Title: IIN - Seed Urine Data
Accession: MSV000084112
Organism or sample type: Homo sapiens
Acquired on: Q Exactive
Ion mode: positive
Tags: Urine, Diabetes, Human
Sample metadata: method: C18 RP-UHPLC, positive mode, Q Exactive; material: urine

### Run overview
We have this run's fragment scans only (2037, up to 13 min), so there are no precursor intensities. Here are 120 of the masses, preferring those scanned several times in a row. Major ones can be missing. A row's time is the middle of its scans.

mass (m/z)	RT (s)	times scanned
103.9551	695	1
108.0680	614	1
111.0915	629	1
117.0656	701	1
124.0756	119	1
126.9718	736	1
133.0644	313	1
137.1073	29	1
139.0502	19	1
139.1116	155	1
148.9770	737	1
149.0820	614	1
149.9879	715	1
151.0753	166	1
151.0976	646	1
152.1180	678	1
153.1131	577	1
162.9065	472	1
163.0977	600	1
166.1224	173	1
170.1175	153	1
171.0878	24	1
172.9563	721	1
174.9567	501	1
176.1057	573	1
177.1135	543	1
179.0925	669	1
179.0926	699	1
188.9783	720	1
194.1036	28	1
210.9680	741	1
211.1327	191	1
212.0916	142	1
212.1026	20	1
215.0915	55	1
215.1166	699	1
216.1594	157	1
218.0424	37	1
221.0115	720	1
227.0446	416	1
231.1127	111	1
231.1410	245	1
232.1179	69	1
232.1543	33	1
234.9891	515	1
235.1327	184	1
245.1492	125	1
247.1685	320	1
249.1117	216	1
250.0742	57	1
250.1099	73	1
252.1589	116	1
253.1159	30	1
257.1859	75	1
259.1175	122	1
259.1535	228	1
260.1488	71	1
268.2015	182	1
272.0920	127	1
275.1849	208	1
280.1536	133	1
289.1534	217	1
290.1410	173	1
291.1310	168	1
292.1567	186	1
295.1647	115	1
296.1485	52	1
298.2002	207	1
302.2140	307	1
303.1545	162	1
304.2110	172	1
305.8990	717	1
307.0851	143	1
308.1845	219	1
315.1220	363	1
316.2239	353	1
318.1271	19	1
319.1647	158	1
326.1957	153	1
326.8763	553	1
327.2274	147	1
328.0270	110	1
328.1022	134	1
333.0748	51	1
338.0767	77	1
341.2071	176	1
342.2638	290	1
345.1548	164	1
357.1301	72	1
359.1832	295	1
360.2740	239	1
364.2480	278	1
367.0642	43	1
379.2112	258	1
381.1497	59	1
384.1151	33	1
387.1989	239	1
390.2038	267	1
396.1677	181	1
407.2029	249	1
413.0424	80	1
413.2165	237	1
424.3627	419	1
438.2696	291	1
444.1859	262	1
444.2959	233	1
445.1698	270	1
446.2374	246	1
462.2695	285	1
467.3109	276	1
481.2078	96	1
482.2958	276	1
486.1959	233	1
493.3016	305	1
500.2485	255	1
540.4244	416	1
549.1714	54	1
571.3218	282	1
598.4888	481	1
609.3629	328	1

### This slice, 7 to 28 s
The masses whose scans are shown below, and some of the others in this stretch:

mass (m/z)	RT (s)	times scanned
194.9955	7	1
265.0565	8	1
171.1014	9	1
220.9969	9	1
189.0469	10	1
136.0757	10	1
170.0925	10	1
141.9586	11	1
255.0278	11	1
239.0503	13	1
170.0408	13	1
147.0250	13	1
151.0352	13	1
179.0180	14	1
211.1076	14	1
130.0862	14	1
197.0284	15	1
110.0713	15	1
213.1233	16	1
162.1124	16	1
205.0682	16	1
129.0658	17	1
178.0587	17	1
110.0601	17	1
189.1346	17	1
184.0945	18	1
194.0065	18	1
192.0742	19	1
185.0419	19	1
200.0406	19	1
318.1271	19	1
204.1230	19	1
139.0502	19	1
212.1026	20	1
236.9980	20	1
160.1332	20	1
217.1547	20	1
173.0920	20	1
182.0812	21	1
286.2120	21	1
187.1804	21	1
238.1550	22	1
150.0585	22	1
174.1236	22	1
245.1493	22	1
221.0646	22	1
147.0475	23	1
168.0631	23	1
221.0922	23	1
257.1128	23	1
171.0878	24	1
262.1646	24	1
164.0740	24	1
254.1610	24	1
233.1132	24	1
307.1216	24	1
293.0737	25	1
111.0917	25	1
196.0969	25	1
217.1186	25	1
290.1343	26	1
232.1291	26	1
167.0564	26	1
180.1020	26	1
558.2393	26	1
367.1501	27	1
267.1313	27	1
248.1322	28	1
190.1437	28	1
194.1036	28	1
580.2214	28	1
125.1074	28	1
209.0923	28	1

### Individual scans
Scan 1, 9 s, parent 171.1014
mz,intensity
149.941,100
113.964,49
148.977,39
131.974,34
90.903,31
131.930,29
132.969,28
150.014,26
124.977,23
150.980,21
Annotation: Ion formula probably C9H15O3+. The call may need more than this one scan. Much of the strong signal is not assigned to this ion.

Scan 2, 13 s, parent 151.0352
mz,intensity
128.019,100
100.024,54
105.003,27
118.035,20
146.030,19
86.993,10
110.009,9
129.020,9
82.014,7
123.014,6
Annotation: Likely magnesium adduct ion: MgC5H7N2O2+. (p = 0.79)

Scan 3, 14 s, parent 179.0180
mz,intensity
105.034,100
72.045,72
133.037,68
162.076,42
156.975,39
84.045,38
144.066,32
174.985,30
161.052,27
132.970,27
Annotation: Formula: undetermined. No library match.

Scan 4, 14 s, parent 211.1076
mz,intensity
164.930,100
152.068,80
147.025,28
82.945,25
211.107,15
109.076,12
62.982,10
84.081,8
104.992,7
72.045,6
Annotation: The ion is C10H15N2O3+. This scan alone may not settle the call. Much of the strong signal is not assigned to this ion.

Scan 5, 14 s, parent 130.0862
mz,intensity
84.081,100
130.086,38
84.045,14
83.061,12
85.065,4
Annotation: The ion is C6H12NO2+. (p = 1.00).
Peaks:
130.086 = C6H12NO2+ precursor
85.065 = C5H9O+ loss of CH3NO
84.081 = C5H10N+ loss of CH2O2
84.045 = C4H6NO+ loss of C2H6O

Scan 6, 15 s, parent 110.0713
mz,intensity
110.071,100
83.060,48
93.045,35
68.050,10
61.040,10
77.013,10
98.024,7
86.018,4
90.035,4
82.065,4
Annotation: C5H8N3+; most likely C5H7N3 as [M+H]+. No structure assigned. (p = 0.87).
Ranked candidates for C5H7N3 [M+H]+:
2-(1H-imidazol-5-yl)ethenamine, NC=Cc1cnc[nH]1 (6%)
3,4-diaminopyridine, N=c1cc[nH]cc1N (4%)
none of these (90%)
Peaks:
110.071 = C5H8N3+ precursor
93.045 = C5H5N2+ loss of NH3
83.060 = C4H7N2+ loss of HCN
68.050 = C4H6N+ loss of CH2N2

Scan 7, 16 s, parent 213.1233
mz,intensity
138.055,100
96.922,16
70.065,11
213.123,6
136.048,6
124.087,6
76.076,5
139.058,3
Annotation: C10H17N2O3+; most likely C10H16N2O3 as [M+H]+. No structure assigned. This scan alone may not settle the call. (p = 0.86).
Ranked candidates for C10H16N2O3 [M+H]+:
Pro-Pro, O=C(O)C1CCCN1C(=O)C1CCCN1 (28%)
none of these (72%)
Peaks:
213.123 = C10H17N2O3+ precursor
138.055 = C7H8NO2+ loss of C3H9NO
76.076 = C3H10NO+
70.065 = C4H8N+

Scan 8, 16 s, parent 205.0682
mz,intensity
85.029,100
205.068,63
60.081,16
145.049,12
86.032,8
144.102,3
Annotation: Mannitol, OCC(O)C(O)C(O)C(O)CO or a close isomer (C6H14O6, [M+Na]+). (p = 0.93).
Peaks:
205.068 = C6H14NaO6+ precursor
145.049 = C6H9O4+
85.029 = C4H5O2+

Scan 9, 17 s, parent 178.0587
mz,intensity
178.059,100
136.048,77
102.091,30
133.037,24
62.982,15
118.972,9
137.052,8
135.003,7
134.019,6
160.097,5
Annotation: Likely histidine, NC(Cc1c[nH]cn1)C(=O)O (C6H9N3O2, [M+Na]+). (p = 0.77). Likely class: Carboxylic acids and derivatives.
Ranked candidates for C6H9N3O2 [M+Na]+:
histidine, NC(Cc1c[nH]cn1)C(=O)O (77%)
NC(Cc1cn2n1C2)C(=O)O (3%)
none of these (20%)
Peaks:
178.059 = C6H9N3NaO2+ precursor
136.048 = C4H7N3NaO+ loss of C2H2O
133.037 = C5H6N2NaO+ loss of CH3NO

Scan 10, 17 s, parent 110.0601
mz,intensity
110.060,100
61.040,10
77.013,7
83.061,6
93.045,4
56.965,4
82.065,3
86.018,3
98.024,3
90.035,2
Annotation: Ion formula probably C6H8NO+.

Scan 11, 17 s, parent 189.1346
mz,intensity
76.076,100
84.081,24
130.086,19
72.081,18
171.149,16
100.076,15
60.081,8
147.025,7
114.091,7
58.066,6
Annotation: Ion formula probably C7H17N4O2+. (p = 0.79).
Peaks:
130.086 = C6H12NO2+ loss of CH5N3
114.091 = C6H12NO+ loss of CH5N3O
100.076 = C5H10NO+ loss of C2H7N3O
84.081 = C5H10N+
76.076 = C3H10NO+
72.081 = C4H10N+
60.081 = C3H10N+
58.066 = C3H8N+

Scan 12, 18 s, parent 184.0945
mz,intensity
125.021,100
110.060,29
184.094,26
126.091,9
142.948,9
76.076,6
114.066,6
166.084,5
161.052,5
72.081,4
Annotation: C7H15NNaO3+; most likely C7H15NO3 as [M+Na]+. No structure assigned. (p = 0.93).
Ranked candidates for C7H16NO3 [M+Na]+:
Carnitine, C[N+](C)(C)CC(O)CC(=O)O (13%)
none of these (87%)
Peaks:
184.094 = C7H15NNaO3+ precursor
166.084 = C7H13NNaO2+ loss of H2O
126.091 = C7H12NO+
125.021 = C4H6NaO3+ loss of C3H9N
110.060 = C6H8NO+
76.076 = C3H10NO+
72.081 = C4H10N+

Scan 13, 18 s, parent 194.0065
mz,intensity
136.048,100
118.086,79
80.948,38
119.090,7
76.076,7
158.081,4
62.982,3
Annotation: Formula: undetermined. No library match.

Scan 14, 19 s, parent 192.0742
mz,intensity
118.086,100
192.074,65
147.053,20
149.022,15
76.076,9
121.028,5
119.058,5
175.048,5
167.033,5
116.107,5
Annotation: The ion is C7H11N3NaO2+. Much of the strong signal is not assigned to this ion.

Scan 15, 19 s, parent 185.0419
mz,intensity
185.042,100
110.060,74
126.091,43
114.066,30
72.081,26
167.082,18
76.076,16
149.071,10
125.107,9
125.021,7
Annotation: Ion formula probably C6H10NaO5+. This scan alone may not settle the call. Much of the strong signal is not assigned to this ion.

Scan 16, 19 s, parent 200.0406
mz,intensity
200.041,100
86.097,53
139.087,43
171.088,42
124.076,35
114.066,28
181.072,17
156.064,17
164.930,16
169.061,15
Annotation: Elutes with scan 9, and the two masses fit one molecule, C6H9N3O2, as [M+Na]+ there and [M+2Na-H]+ here. From this scan alone: Formula: undetermined. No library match.

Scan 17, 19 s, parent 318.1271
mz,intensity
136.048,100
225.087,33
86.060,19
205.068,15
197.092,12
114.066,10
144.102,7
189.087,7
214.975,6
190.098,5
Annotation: Fragments with one fitting formula: 114.066 C4H8N3O+, 86.060 C4H8NO+. Formula candidates: C10H21N3NaO7+, score 0.11. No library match.

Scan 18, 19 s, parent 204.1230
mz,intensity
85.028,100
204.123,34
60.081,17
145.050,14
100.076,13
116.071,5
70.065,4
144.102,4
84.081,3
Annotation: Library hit: Acetylcarnitine; C9H18NO4; [M]+; CC(=O)OC(CC(=O)O)C[N+](C)(C)C.
Peaks:
204.123 = C9H18NO4+ precursor
145.050 = C6H9O4+ (piece *CC(CC(=O)O)OC(C)=O)
144.102 = C7H14NO2+ loss of C2H4O2
85.028 = C4H5O2+ acylcarnitine marker
60.081 = C3H10N+ protonated trimethylamine

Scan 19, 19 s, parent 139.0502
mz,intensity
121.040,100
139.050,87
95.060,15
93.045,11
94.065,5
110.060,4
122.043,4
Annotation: [M+H]+ of Urocanic acid (C6H6N2O2); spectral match. O=C(O)C=Cc1c[nH]cn1.
Peaks:
139.050 = C6H7N2O2+ precursor
121.040 = C6H5N2O+ loss of H2O
95.060 = C5H7N2+ loss of CO2
93.045 = C5H5N2+ loss of CH2O2

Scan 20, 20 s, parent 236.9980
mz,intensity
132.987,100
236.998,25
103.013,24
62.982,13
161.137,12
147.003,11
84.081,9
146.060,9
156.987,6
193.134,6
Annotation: Reads as inorganic or metal-containing ion. This scan alone may not settle the call. (p = 0.78)

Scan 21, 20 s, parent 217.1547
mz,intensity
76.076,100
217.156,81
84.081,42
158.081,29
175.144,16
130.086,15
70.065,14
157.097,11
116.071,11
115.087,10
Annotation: The ion is C10H21N2O3+. (p = 0.90).
Peaks:
217.156 = C10H21N2O3+ precursor
175.144 = C8H19N2O2+ loss of C2H2O
158.081 = C7H12NO3+ loss of C3H9N
157.097 = C7H13N2O2+ loss of C3H8O
130.086 = C6H12NO2+ loss of C4H9NO
116.071 = C5H10NO2+
115.087 = C5H11N2O+
84.081 = C5H10N+
76.076 = C3H10NO+
70.065 = C4H8N+

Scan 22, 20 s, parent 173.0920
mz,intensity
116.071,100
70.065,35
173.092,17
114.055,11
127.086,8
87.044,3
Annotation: The ion is C7H13N2O3+. (p = 1.00).
Peaks:
173.092 = C7H13N2O3+ precursor
127.086 = C6H11N2O+ loss of CH2O2
116.071 = C5H10NO2+ loss of C2H3NO
114.055 = C5H8NO2+ loss of C2H5NO
70.065 = C4H8N+

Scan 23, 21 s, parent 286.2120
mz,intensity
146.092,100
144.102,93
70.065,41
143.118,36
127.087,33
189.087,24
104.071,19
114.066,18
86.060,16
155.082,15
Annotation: Fragments with one fitting formula: 155.082 C7H11N2O2+, 146.092 C5H12N3O2+, 144.102 C7H14NO2+, 143.118 C7H15N2O+, 127.087 C6H11N2O+, 114.066 C4H8N3O+, 104.071 C4H10NO2+, 86.060 C4H8NO+, 70.065 C4H8N+. Often a marker: 70.065 (proline immonium); isomers are possible. Formula candidates: C14H28N3O3+, score 0.43. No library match.

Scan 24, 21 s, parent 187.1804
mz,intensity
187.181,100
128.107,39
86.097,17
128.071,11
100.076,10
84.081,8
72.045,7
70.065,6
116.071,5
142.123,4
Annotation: The ion is C10H23N2O+. (p = 1.00).
Ranked candidates for C10H23N2O [M]+:
5-acetamidopentyl(trimethyl)azanium, CC(=O)NCCCCC[N+](C)(C)C (24%)
none of these (76%)
Peaks:
187.181 = C10H23N2O+ precursor
142.123 = C8H16NO+ loss of C2H7N
128.107 = C7H14NO+ loss of C3H9N
100.076 = C5H10NO+ loss of C5H13N
86.097 = C5H12N+
84.081 = C5H10N+
72.045 = C3H6NO+
70.065 = C4H8N+

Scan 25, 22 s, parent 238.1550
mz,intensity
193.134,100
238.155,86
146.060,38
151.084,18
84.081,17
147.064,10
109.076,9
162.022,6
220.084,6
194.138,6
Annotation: C12H20N3O2+; most likely C12H19N3O2 as [M+H]+. No structure assigned. (p = 0.82).
Ranked candidates for C12H19N3O2 [M+H]+:
2-amino-6-(pyridin-2-ylmethylamino)hexanoic acid, NC(CCCCNCc1ccccn1)C(=O)O (43%)
none of these (57%)
Peaks:
238.155 = C12H20N3O2+ precursor
193.134 = C11H17N2O+ loss of CH3NO
146.060 = C9H8NO+
109.076 = C6H9N2+
84.081 = C5H10N+

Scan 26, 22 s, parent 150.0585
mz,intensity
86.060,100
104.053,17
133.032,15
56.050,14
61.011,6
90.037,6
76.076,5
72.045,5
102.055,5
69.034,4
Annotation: The ion is C5H12NO2S+. (p = 1.00).
Peaks:
133.032 = C5H9O2S+ loss of NH3
104.053 = C4H10NS+ loss of CH2O2
102.055 = C4H8NO2+ loss of CH4S
90.037 = C3H8NS+ loss of C2H4O2
86.060 = C4H8NO+ loss of CH4OS
76.076 = C3H10NO+ loss of C2H2OS
72.045 = C3H6NO+ loss of C2H6OS
69.034 = C4H5O+
61.011 = C2H5S+ loss of C3H7NO2
56.050 = C3H6N+ loss of C2H6O2S

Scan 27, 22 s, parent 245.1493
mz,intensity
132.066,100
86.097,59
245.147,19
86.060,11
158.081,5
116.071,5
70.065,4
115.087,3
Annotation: [M+H]+ of C11H20N2O4; a weak lead is CC(C)CC(N)C(=O)N1CC(O)CC1C(=O)O or something close to it. (p = 0.70).
Peaks:
245.147 = C11H21N2O4+ precursor
158.081 = C7H12NO3+ loss of C4H9NO
132.066 = C5H10NO3+
116.071 = C5H10NO2+
86.097 = C5H12N+
86.060 = C4H8NO+
70.065 = C4H8N+

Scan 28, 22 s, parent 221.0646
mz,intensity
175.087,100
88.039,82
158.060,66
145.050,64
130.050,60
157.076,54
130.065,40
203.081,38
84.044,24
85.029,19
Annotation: The ion is C7H10N4NaO3+. Another ion of the same compound would help confirm this. Much of the strong signal is not assigned to this ion.

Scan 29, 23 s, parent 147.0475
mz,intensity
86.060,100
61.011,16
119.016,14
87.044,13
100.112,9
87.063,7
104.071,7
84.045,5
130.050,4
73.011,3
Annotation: The ion is C6H11O2S+. Another ion of the same compound would help confirm this. Much of the strong signal is not assigned to this ion.

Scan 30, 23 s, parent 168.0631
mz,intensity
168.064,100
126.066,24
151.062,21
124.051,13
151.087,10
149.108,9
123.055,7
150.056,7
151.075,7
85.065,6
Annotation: Ion formula probably C6H11NNaO3+. Another ion of the same compound would help confirm this.

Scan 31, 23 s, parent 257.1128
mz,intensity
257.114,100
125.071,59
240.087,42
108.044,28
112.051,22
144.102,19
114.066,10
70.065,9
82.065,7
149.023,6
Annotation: C11H17N2O5+; most likely C11H16N2O5 as [M+H]+. No structure assigned. (p = 0.80).
Ranked candidates for C11H16N2O5 [M+H]+:
1-(beta-Ribofuranosyl)-1,4-dihydronicotinamide, NC(=O)C1=CN(C2OC(CO)C(O)C2O)C=CC1 (45%)
none of these (55%)
Peaks:
257.114 = C11H17N2O5+ precursor
240.087 = C11H14NO5+ loss of NH3
149.023 = C8H5O3+
144.102 = C7H14NO2+
125.071 = C6H9N2O+
108.044 = C6H6NO+
82.065 = C5H8N+
70.065 = C4H8N+

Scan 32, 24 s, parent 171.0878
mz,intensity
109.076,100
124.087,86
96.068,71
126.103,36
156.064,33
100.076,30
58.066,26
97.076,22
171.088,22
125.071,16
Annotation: The ion is C6H11N4O2+.

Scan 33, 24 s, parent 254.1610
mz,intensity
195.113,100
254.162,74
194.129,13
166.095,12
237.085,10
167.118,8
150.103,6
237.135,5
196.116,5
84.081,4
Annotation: [M+H]+ of C11H19N5O2; a weak lead is Verpacamide A, NC(N)=NCCCC1NC(=O)C2CCCN2C1=O or something close to it. (p = 0.57).
Peaks:
254.162 = C11H20N5O2+ precursor
237.135 = C11H17N4O2+ loss of NH3
195.113 = C10H15N2O2+ loss of CH5N3
194.129 = C10H16N3O+ loss of CH4N2O
167.118 = C9H15N2O+ loss of C2H5N3O
150.103 = C8H12N3+
84.081 = C5H10N+

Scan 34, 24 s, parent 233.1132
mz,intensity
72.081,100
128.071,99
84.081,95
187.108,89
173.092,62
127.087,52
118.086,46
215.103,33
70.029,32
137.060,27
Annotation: C9H17N2O5+; most likely C9H16N2O5 as [M+H]+. No structure assigned. (p = 1.00).
Peaks:
215.103 = C9H15N2O4+ loss of H2O
187.108 = C8H15N2O3+ loss of CH2O2
173.092 = C7H13N2O3+ loss of C2H4O2
137.060 = C8H9O2+
128.071 = C6H10NO2+
127.087 = C6H11N2O+
118.086 = C5H12NO2+
84.081 = C5H10N+
72.081 = C4H10N+
70.029 = C3H4NO+

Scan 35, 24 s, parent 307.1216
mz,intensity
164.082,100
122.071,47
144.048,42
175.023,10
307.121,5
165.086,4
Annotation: C14H19N4O2S+; most likely C14H19N4O2S as [M]+. No structure assigned. (p = 0.98). Likely class: Diazines.
Ranked candidates for C14H19N4O2S [M]+:
CC(=O)Nc1nc(C)ncc1C[n+]1csc(CCO)c1C (in silico) (20%)
CC(=O)OCCc1sc[n+](Cc2cnc(C)nc2N)c1C (9%)
CC(=O)Nc1ccc(C[n+]2csc(CCO)c2C)c(N)n1 (3%)
none of these (68%)
Peaks:
307.121 = C14H19N4O2S+ precursor
164.082 = C8H10N3O+
144.048 = C6H10NOS+
122.071 = C6H8N3+

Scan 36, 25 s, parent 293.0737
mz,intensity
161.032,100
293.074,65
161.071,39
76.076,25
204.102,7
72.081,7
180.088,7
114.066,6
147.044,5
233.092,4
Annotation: Ion formula probably C11H14N2NaO6+. (p = 0.51).
Peaks:
293.074 = C11H14N2NaO6+ precursor
161.071 = C9H9N2O+
161.032 = C6H6N2NaO2+
147.044 = C9H7O2+
76.076 = C3H10NO+
72.081 = C4H10N+

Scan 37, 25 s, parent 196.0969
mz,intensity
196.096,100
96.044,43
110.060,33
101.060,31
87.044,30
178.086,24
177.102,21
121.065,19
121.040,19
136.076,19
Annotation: C10H14NO3+; most likely C10H13NO3 as [M+H]+. No structure assigned. (p = 0.71).
Peaks:
196.096 = C10H14NO3+ precursor
178.086 = C10H12NO2+ loss of H2O
136.076 = C8H10NO+ loss of C2H4O2
121.065 = C8H9O+ loss of C2H5NO2
110.060 = C6H8NO+ loss of C4H6O2
101.060 = C5H9O2+ loss of C5H5NO
96.044 = C5H6NO+
87.044 = C4H7O2+

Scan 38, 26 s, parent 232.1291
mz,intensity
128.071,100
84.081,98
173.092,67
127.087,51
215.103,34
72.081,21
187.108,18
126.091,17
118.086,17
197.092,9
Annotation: Tentatively N-acetylhomocitrulline, CC(=O)NC(CCCCNC(N)=O)C(=O)O (C9H17N3O4, [M+H]+). (p = 0.57). Likely class: Carboxylic acids and derivatives.
Ranked candidates for C9H17N3O4 [M+H]+:
N-acetylhomocitrulline, CC(=O)NC(CCCCNC(N)=O)C(=O)O (57%)
6-acetamido-2-(carbamoylamino)hexanoic acid, CC(=O)NCCCCC(NC(N)=O)C(=O)O (4%)
none of these (39%)
Peaks:
215.103 = C9H15N2O4+ loss of NH3
197.092 = C9H13N2O3+ loss of H2O + NH3
187.108 = C8H15N2O3+ loss of CH3NO
173.092 = C7H13N2O3+ loss of C2H5NO
128.071 = C6H10NO2+
127.087 = C6H11N2O+
126.091 = C7H12NO+
118.086 = C5H12NO2+
84.081 = C5H10N+
72.081 = C4H10N+

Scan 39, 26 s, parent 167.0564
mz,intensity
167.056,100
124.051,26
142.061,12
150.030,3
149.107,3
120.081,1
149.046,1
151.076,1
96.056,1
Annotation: Ion formula probably C6H7N4O2+. This scan alone may not settle the call. (p = 0.84).
Ranked candidates for C6H6N4O2 [M+H]+:
3-Methylxanthine, Cn1c(=O)[nH]c(=O)c2[nH]cnc21 (6%)
9-Methylxanthine, Cn1cnc2c(=O)[nH]c(=O)[nH]c21 (6%)
7-methylxanthine, Cn1cnc2nc(O)nc(O)c21 (5%)
none of these (83%)
Peaks:
167.056 = C6H7N4O2+ precursor
150.030 = C6H4N3O2+ loss of NH3
149.046 = C6H5N4O+ loss of H2O
124.051 = C5H6N3O+ loss of HNCO

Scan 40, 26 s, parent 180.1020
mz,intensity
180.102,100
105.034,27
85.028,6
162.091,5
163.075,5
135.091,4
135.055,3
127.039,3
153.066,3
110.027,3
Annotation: Ion formula probably C10H14NO2+. The call may need more than this one scan. (p = 0.76).
Peaks:
180.102 = C10H14NO2+ precursor
163.075 = C10H11O2+ loss of NH3
162.091 = C10H12NO+ loss of H2O
105.034 = C7H5O+ loss of C3H9NO
85.028 = C4H5O2+ loss of C6H9N

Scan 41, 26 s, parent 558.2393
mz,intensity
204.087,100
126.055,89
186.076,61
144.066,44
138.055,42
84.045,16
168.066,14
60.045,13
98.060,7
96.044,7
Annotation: The ion is C22H40NO15+. (p = 0.99). Likely class: Organooxygen compounds.
Peaks:
204.087 = C8H14NO5+
186.076 = C8H12NO4+
168.066 = C8H10NO3+
144.066 = C6H10NO3+
138.055 = C7H8NO2+
126.055 = C6H8NO2+
98.060 = C5H8NO+
96.044 = C5H6NO+
84.045 = C4H6NO+
60.045 = C2H6NO+

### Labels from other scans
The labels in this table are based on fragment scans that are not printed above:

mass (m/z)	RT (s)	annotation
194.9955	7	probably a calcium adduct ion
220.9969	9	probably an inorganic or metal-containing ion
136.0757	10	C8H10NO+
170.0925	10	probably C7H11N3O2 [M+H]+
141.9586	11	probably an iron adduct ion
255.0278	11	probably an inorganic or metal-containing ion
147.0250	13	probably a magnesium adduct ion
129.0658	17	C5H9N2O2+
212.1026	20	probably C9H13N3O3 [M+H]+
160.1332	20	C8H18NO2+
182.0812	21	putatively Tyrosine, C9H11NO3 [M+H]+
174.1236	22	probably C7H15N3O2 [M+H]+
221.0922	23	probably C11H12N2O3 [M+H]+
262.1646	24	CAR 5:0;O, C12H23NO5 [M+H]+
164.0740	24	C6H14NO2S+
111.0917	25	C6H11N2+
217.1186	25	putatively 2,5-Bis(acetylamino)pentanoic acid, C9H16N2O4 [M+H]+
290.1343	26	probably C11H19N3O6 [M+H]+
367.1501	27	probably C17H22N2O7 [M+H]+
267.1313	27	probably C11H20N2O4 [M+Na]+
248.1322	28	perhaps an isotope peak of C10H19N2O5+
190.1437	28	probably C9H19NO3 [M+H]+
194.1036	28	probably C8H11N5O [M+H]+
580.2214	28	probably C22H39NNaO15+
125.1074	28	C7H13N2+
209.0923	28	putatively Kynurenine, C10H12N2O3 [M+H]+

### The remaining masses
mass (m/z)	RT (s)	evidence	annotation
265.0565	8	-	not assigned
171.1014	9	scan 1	tentatively C9H15O3+ (the spectrum may be mixed)
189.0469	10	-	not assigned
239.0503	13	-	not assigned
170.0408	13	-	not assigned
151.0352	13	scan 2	probably a magnesium adduct ion
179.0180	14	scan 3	not assigned
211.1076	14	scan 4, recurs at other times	probably C10H15N2O3+ (the spectrum may be mixed) (perhaps background, or a peak's tail)
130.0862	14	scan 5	C6H12NO2+
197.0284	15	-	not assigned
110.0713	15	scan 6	probably C5H7N3 [M+H]+
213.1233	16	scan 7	probably C10H16N2O3 [M+H]+
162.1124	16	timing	probably [M+H]+ of the molecule that gives 184.0945 (C7H15NO3)
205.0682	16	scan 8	Mannitol or an isomer, C6H14O6 [M+Na]+
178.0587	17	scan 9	likely histidine, C6H9N3O2 [M+Na]+
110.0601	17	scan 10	tentatively C6H8NO+
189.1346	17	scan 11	tentatively C7H17N4O2+
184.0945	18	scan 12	probably C7H15NO3 [M+Na]+
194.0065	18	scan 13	not assigned
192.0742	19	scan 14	probably C7H11N3NaO2+ (the spectrum may be mixed)
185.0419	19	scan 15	tentatively C6H10NaO5+ (the spectrum may be mixed)
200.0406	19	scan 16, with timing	probably [M+2Na-H]+ of the molecule that gives 178.0587 (likely histidine)
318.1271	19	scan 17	not assigned
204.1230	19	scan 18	putatively Acetylcarnitine, C9H18NO4 [M]+
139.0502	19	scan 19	putatively Urocanic acid, C6H6N2O2 [M+H]+
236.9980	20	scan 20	probably an inorganic or metal-containing ion
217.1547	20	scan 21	C10H21N2O3+
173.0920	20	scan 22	C7H13N2O3+
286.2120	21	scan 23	not assigned
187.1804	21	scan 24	C10H23N2O+
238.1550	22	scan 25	probably C12H19N3O2 [M+H]+
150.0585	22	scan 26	C5H12NO2S+
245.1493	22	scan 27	tentatively CC(C)CC(N)C(=O)N1CC(O)CC1C(=O)O or an isomer, C11H20N2O4 [M+H]+
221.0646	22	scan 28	probably C7H10N4NaO3+ (the spectrum may be mixed)
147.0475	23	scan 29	probably C6H11O2S+ (the spectrum may be mixed)
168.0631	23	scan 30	tentatively C6H11NNaO3+
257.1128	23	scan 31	probably C11H16N2O5 [M+H]+
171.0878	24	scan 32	probably C6H11N4O2+
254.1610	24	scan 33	tentatively Verpacamide A or an isomer, C11H19N5O2 [M+H]+
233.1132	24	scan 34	probably C9H16N2O5 [M+H]+
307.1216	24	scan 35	probably C14H19N4O2S [M]+
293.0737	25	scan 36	tentatively C11H14N2NaO6+
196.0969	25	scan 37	probably C10H13NO3 [M+H]+
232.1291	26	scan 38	tentatively N-acetylhomocitrulline, C9H17N3O4 [M+H]+
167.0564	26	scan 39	tentatively C6H7N4O2+
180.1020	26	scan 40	tentatively C10H14NO2+
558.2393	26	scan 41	C22H40NO15+

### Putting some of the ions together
- At 17 s, 2 masses probably come from one molecule, likely histidine (C6H9N3O2): 178.0587 [M+Na]+ and 200.0406 [M+2Na-H]+.
- At 18 s, 2 masses probably come from one molecule, C7H15NO3: 184.0945 [M+Na]+ and 162.1124 [M+H]+.